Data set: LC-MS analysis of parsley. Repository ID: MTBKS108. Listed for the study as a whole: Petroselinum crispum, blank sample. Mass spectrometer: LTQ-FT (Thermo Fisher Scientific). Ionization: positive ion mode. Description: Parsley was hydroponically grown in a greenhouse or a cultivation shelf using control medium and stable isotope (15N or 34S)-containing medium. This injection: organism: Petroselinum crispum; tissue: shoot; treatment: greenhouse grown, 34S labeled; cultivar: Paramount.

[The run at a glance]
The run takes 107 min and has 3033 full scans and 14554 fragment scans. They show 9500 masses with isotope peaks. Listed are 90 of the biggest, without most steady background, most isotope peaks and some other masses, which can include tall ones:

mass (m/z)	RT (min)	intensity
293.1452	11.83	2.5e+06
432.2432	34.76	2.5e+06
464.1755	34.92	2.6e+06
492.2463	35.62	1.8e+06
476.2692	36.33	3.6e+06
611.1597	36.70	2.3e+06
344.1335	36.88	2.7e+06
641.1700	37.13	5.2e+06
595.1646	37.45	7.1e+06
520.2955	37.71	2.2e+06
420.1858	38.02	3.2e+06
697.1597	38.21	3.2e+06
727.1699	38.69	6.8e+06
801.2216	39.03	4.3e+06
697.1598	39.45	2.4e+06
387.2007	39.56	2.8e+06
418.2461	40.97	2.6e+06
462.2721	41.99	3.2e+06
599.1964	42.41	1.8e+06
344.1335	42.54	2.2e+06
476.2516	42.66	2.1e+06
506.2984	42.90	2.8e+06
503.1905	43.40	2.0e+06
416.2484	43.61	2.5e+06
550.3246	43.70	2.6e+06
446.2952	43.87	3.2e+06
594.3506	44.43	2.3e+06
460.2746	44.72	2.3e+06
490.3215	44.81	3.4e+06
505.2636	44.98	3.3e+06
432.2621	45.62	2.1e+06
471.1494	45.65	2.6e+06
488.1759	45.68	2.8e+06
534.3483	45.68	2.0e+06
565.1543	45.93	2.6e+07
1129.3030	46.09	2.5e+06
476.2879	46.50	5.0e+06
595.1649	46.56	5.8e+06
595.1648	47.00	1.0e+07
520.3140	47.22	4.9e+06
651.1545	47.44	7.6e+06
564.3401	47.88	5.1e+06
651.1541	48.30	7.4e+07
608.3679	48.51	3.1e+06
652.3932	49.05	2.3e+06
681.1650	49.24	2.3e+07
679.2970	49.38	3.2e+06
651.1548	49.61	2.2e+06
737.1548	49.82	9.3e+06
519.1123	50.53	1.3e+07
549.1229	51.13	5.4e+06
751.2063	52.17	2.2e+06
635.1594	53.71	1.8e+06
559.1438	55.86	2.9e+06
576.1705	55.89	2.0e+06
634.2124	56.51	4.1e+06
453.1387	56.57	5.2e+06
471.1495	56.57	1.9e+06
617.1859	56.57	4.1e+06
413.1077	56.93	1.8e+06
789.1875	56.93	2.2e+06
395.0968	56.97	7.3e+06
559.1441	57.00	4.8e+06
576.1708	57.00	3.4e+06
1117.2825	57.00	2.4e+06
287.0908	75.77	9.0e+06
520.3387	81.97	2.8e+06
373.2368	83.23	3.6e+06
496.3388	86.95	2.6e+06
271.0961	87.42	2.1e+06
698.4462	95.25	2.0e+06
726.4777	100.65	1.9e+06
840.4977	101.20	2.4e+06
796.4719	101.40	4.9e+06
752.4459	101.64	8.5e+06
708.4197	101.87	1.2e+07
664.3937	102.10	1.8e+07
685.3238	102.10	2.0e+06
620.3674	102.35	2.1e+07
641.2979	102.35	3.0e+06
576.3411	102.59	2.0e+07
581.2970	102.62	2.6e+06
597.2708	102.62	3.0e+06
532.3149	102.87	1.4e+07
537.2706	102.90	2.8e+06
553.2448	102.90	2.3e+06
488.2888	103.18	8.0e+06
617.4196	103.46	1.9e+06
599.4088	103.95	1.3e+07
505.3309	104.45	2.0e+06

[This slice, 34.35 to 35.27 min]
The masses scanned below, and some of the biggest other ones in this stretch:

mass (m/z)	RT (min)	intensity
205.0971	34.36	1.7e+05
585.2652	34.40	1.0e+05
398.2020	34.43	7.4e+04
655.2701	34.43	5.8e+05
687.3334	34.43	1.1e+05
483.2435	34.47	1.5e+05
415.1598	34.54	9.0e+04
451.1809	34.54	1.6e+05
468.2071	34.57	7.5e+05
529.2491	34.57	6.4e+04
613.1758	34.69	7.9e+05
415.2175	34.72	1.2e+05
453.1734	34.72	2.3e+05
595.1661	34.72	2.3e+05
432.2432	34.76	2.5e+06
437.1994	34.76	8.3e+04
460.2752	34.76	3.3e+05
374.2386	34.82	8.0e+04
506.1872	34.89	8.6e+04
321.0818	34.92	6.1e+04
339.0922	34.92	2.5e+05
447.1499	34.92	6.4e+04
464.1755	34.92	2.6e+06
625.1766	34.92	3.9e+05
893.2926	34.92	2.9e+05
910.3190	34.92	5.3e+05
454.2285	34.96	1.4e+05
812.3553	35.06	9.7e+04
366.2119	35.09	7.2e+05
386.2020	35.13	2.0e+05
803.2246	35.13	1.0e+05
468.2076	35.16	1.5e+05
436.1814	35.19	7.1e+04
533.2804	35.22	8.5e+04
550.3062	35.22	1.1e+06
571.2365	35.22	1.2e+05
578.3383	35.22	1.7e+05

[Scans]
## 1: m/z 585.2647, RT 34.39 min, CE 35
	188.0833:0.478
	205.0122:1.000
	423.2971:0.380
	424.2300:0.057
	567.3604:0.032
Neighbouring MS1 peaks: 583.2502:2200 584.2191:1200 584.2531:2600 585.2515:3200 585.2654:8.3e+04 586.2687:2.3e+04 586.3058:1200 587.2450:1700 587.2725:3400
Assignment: Formula: undetermined. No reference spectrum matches.

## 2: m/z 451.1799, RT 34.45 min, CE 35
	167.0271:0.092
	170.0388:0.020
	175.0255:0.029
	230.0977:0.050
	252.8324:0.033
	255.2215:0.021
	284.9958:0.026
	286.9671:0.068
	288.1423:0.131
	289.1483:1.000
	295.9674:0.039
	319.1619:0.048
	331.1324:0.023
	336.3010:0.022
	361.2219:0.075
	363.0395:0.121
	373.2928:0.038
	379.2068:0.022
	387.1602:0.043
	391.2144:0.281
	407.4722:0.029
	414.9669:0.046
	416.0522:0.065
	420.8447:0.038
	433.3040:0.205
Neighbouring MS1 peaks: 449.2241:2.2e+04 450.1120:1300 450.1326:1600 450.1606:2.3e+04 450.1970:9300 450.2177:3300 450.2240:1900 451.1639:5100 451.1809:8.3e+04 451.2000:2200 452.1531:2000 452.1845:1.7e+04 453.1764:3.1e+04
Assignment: Tentative formulas, best first: C24H27N4O3S+ 0.16. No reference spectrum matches.

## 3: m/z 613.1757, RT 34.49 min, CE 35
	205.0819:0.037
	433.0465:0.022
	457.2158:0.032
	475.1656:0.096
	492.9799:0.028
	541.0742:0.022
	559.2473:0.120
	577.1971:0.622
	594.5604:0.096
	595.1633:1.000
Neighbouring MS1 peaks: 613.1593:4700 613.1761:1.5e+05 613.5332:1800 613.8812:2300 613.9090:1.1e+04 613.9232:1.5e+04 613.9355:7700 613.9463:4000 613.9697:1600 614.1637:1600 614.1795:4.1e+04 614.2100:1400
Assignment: Ion formula probably C27H33O16+. A better scan would help confirm this. Confidence 0.87.
Candidates for C27H32O16 [M+H]+, with the chance of each: O=C(CC(=O)c1c(O)c(C2OC(CO)C(O)C(O)C2O)c(O)c(C2OC(CO)C(O)C(O)C2O)c1O)c1ccc(O)cc1 (0.12) | none of these (0.88)
Peak formulas, by exact mass: 595.1633: C27H31O15+ loss of H2O

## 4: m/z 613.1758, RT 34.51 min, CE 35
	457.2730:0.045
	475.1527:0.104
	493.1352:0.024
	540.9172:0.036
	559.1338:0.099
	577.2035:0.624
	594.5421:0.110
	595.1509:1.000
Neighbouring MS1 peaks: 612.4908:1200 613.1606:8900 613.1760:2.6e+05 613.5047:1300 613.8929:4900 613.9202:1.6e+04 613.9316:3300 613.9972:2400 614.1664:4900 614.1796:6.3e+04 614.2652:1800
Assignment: Ion formula probably C27H33O16+. A better scan would help confirm this. Some main peaks are unassigned, so the spectrum may be mixed.

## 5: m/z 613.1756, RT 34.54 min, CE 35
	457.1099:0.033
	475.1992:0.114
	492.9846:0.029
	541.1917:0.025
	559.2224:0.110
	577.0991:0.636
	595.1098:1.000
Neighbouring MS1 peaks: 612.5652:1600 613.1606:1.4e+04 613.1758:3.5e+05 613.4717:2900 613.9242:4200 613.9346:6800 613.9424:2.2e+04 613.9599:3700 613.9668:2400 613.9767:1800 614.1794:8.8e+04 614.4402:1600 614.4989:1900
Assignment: Ion formula probably C27H33O16+. A better scan would help confirm this. Some main peaks are unassigned, so the spectrum may be mixed.

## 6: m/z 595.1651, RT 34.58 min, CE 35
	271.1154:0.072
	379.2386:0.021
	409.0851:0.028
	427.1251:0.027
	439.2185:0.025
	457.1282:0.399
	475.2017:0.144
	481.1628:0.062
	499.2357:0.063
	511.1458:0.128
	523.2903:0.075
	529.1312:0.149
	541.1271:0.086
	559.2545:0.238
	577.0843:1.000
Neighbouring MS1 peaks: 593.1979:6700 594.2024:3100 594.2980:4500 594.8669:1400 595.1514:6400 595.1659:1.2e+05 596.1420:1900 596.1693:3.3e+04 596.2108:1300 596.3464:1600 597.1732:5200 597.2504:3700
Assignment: Ion formula probably C27H31O15+. This ion alone may not settle the call. Some main peaks are unassigned, so the spectrum may be mixed.

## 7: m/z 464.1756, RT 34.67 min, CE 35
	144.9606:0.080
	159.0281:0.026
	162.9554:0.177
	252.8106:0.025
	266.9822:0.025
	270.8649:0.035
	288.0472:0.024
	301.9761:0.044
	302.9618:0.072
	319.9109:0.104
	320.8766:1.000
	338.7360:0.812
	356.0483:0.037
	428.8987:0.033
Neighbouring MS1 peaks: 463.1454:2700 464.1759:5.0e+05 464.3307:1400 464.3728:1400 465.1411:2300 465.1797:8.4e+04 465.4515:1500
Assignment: Ion formula C19H30NO12+; adduct and structure open. A better scan would help confirm this. Some main peaks are unassigned, so the spectrum may be mixed.

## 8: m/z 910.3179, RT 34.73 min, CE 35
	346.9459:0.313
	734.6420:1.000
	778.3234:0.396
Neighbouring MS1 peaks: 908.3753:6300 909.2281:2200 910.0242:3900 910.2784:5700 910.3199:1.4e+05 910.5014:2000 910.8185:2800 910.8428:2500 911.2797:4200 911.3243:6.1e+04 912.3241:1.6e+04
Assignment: Ion formula C38H56NO24+; adduct and structure open. This ion alone may not settle the call. Some main peaks are unassigned, so the spectrum may be mixed.

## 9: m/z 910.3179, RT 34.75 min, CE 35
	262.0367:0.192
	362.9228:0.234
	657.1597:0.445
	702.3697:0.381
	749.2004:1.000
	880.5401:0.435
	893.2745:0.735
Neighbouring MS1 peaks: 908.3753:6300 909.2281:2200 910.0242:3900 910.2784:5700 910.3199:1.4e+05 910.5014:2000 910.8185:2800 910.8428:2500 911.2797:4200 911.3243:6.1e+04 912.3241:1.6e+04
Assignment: Ion formula C38H56NO24+; adduct and structure open. This ion alone may not settle the call.

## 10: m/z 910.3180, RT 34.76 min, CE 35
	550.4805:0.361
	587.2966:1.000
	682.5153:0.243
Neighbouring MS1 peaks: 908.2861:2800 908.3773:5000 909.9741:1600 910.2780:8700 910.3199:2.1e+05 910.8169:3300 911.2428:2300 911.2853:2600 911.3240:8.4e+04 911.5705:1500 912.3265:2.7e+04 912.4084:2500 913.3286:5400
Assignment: Ion formula C38H56NO24+; adduct and structure open. This ion alone may not settle the call.

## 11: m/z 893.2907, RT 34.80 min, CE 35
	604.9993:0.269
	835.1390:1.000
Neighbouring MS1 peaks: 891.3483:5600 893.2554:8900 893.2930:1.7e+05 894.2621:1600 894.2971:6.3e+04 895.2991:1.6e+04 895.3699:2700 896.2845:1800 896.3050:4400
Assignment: Ion formula C38H53O24+; adduct and structure open. This ion alone may not settle the call. Some main peaks are unassigned, so the spectrum may be mixed.

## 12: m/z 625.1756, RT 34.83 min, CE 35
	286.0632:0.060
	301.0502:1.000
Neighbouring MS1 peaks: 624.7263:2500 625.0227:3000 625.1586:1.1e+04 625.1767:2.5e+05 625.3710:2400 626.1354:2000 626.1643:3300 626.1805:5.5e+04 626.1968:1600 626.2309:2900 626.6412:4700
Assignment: Ion formula probably C28H33O16+. A better scan would help confirm this. Confidence 0.88.

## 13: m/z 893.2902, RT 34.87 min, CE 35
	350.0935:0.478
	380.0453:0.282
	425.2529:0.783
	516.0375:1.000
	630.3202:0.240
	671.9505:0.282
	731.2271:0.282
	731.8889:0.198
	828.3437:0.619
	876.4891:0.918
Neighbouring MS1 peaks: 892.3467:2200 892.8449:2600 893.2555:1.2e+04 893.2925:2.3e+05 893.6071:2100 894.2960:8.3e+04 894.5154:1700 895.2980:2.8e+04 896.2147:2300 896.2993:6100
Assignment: Ion C38H53O24+, likely [2M+H]+ of C19H26O12; structure open. This ion alone may not settle the call. Confidence 0.92.
Peak formulas, by exact mass: 350.0935: C24H14O3+• | 425.2529: C23H37O7+ | 516.0375: C19H16O17+• | 731.2271: C28H43O22+ loss of C10H10O2

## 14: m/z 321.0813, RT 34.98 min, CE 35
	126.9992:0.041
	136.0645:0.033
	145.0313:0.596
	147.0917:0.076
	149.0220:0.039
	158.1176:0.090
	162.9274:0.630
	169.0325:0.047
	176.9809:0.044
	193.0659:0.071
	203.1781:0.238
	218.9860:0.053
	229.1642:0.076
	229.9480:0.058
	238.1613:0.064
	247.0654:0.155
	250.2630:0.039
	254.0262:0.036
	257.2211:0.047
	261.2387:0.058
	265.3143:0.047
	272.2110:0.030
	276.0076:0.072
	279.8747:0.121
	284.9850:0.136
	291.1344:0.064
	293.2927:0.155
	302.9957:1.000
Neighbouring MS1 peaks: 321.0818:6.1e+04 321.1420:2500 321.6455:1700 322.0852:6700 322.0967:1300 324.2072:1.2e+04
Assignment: Formula: undetermined. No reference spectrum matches.

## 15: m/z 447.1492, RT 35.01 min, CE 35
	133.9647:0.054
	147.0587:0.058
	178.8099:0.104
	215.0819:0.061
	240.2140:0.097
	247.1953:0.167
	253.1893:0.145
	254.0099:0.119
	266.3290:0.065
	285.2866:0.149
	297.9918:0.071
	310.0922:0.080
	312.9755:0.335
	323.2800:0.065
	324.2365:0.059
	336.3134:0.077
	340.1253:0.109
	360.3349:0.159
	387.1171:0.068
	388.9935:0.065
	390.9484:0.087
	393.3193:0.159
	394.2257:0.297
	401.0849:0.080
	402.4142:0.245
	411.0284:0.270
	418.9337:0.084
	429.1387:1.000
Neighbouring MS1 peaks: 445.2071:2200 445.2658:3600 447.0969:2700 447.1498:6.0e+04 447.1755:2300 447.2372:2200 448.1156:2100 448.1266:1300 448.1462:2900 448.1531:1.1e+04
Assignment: Ion formula probably C19H27O12+. This ion alone may not settle the call. Some main peaks are unassigned, so the spectrum may be mixed.

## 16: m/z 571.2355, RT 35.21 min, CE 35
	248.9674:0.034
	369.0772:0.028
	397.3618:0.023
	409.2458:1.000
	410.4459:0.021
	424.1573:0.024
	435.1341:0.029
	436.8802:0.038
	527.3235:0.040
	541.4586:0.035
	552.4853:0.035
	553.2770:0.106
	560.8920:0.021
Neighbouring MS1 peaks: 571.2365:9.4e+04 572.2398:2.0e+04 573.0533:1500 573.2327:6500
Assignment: Ion formula probably C22H44KO14+. This ion alone may not settle the call.

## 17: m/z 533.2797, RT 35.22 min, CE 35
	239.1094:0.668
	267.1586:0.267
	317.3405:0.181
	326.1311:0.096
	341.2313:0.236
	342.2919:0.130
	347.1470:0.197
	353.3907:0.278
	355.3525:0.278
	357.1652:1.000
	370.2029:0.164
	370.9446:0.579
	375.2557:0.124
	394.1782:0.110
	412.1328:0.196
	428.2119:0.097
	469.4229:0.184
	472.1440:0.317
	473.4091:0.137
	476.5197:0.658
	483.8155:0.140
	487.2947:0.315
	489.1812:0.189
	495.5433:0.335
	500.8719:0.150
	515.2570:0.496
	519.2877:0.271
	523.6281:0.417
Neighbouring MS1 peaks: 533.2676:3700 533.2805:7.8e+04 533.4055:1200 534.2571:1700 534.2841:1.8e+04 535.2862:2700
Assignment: Elutes with scan 16, and together they fit one molecule, C22H44O14, as [M+K]+ there and [M+H]+ here. The ion is then C22H45O14+.

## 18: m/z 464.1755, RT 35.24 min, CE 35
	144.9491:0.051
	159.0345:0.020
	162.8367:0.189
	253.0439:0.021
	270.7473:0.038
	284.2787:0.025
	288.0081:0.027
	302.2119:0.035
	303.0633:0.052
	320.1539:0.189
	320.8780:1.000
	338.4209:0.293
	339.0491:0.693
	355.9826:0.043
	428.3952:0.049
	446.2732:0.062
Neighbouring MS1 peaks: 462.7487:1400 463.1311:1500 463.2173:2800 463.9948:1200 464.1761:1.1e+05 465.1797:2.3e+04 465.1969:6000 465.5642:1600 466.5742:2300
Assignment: Ion formula C19H30NO12+; adduct and structure open. A better scan would help confirm this. Some main peaks are unassigned, so the spectrum may be mixed.

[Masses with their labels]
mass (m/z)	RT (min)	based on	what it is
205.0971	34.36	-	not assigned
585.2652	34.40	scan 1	not assigned
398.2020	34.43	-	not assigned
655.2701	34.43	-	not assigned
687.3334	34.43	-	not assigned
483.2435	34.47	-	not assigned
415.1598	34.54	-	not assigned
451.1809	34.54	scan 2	not assigned
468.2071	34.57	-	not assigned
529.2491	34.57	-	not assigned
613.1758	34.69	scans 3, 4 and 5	tentatively C27H33O16+
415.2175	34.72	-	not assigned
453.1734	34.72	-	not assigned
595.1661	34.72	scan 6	tentatively C27H31O15+ (the spectrum may be mixed)
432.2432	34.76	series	probably an ethoxylated polymer, one of a series 44.026 Da apart in neutral mass
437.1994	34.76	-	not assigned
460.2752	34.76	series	probably an ethoxylated polymer, one of a series 44.026 Da apart in neutral mass
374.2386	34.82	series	probably an ethoxylated polymer, one of a series 44.026 Da apart in neutral mass
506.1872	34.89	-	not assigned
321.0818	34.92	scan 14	not assigned
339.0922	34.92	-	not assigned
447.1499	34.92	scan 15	tentatively C19H27O12+ (the spectrum may be mixed)
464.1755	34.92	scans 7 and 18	probably C19H30NO12+ (the spectrum may be mixed)
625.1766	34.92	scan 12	tentatively C28H33O16+
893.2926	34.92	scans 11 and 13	probably C19H26O12 [2M+H]+
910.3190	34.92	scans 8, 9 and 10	probably C38H56NO24+ (the spectrum may be mixed)
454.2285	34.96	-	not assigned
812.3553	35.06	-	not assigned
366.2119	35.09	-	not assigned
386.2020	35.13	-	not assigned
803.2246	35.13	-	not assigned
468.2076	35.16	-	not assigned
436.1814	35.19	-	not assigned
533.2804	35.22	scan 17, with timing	probably [M+H]+ of the molecule that gives 571.2365 (tentatively C22H44O14), in a PEG-type series, so probably a contaminant
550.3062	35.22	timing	probably [M+NH4]+ of the molecule that gives 571.2365 (tentatively C22H44O14), in a PEG-type series, so probably a contaminant
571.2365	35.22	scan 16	tentatively C22H44KO14+, which with 533.2804 and 550.3062 fits [M+K]+ of C22H44O14, in a PEG-type series, so probably a contaminant
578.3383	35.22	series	probably an ethoxylated polymer, one of a series 44.026 Da apart in neutral mass

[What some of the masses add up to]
- At 35.22 min, 3 masses probably come from one molecule, C22H44O14, in a PEG-type series, so probably a contaminant: 571.2365 [M+K]+, 533.2804 [M+H]+ and 550.3062 [M+NH4]+.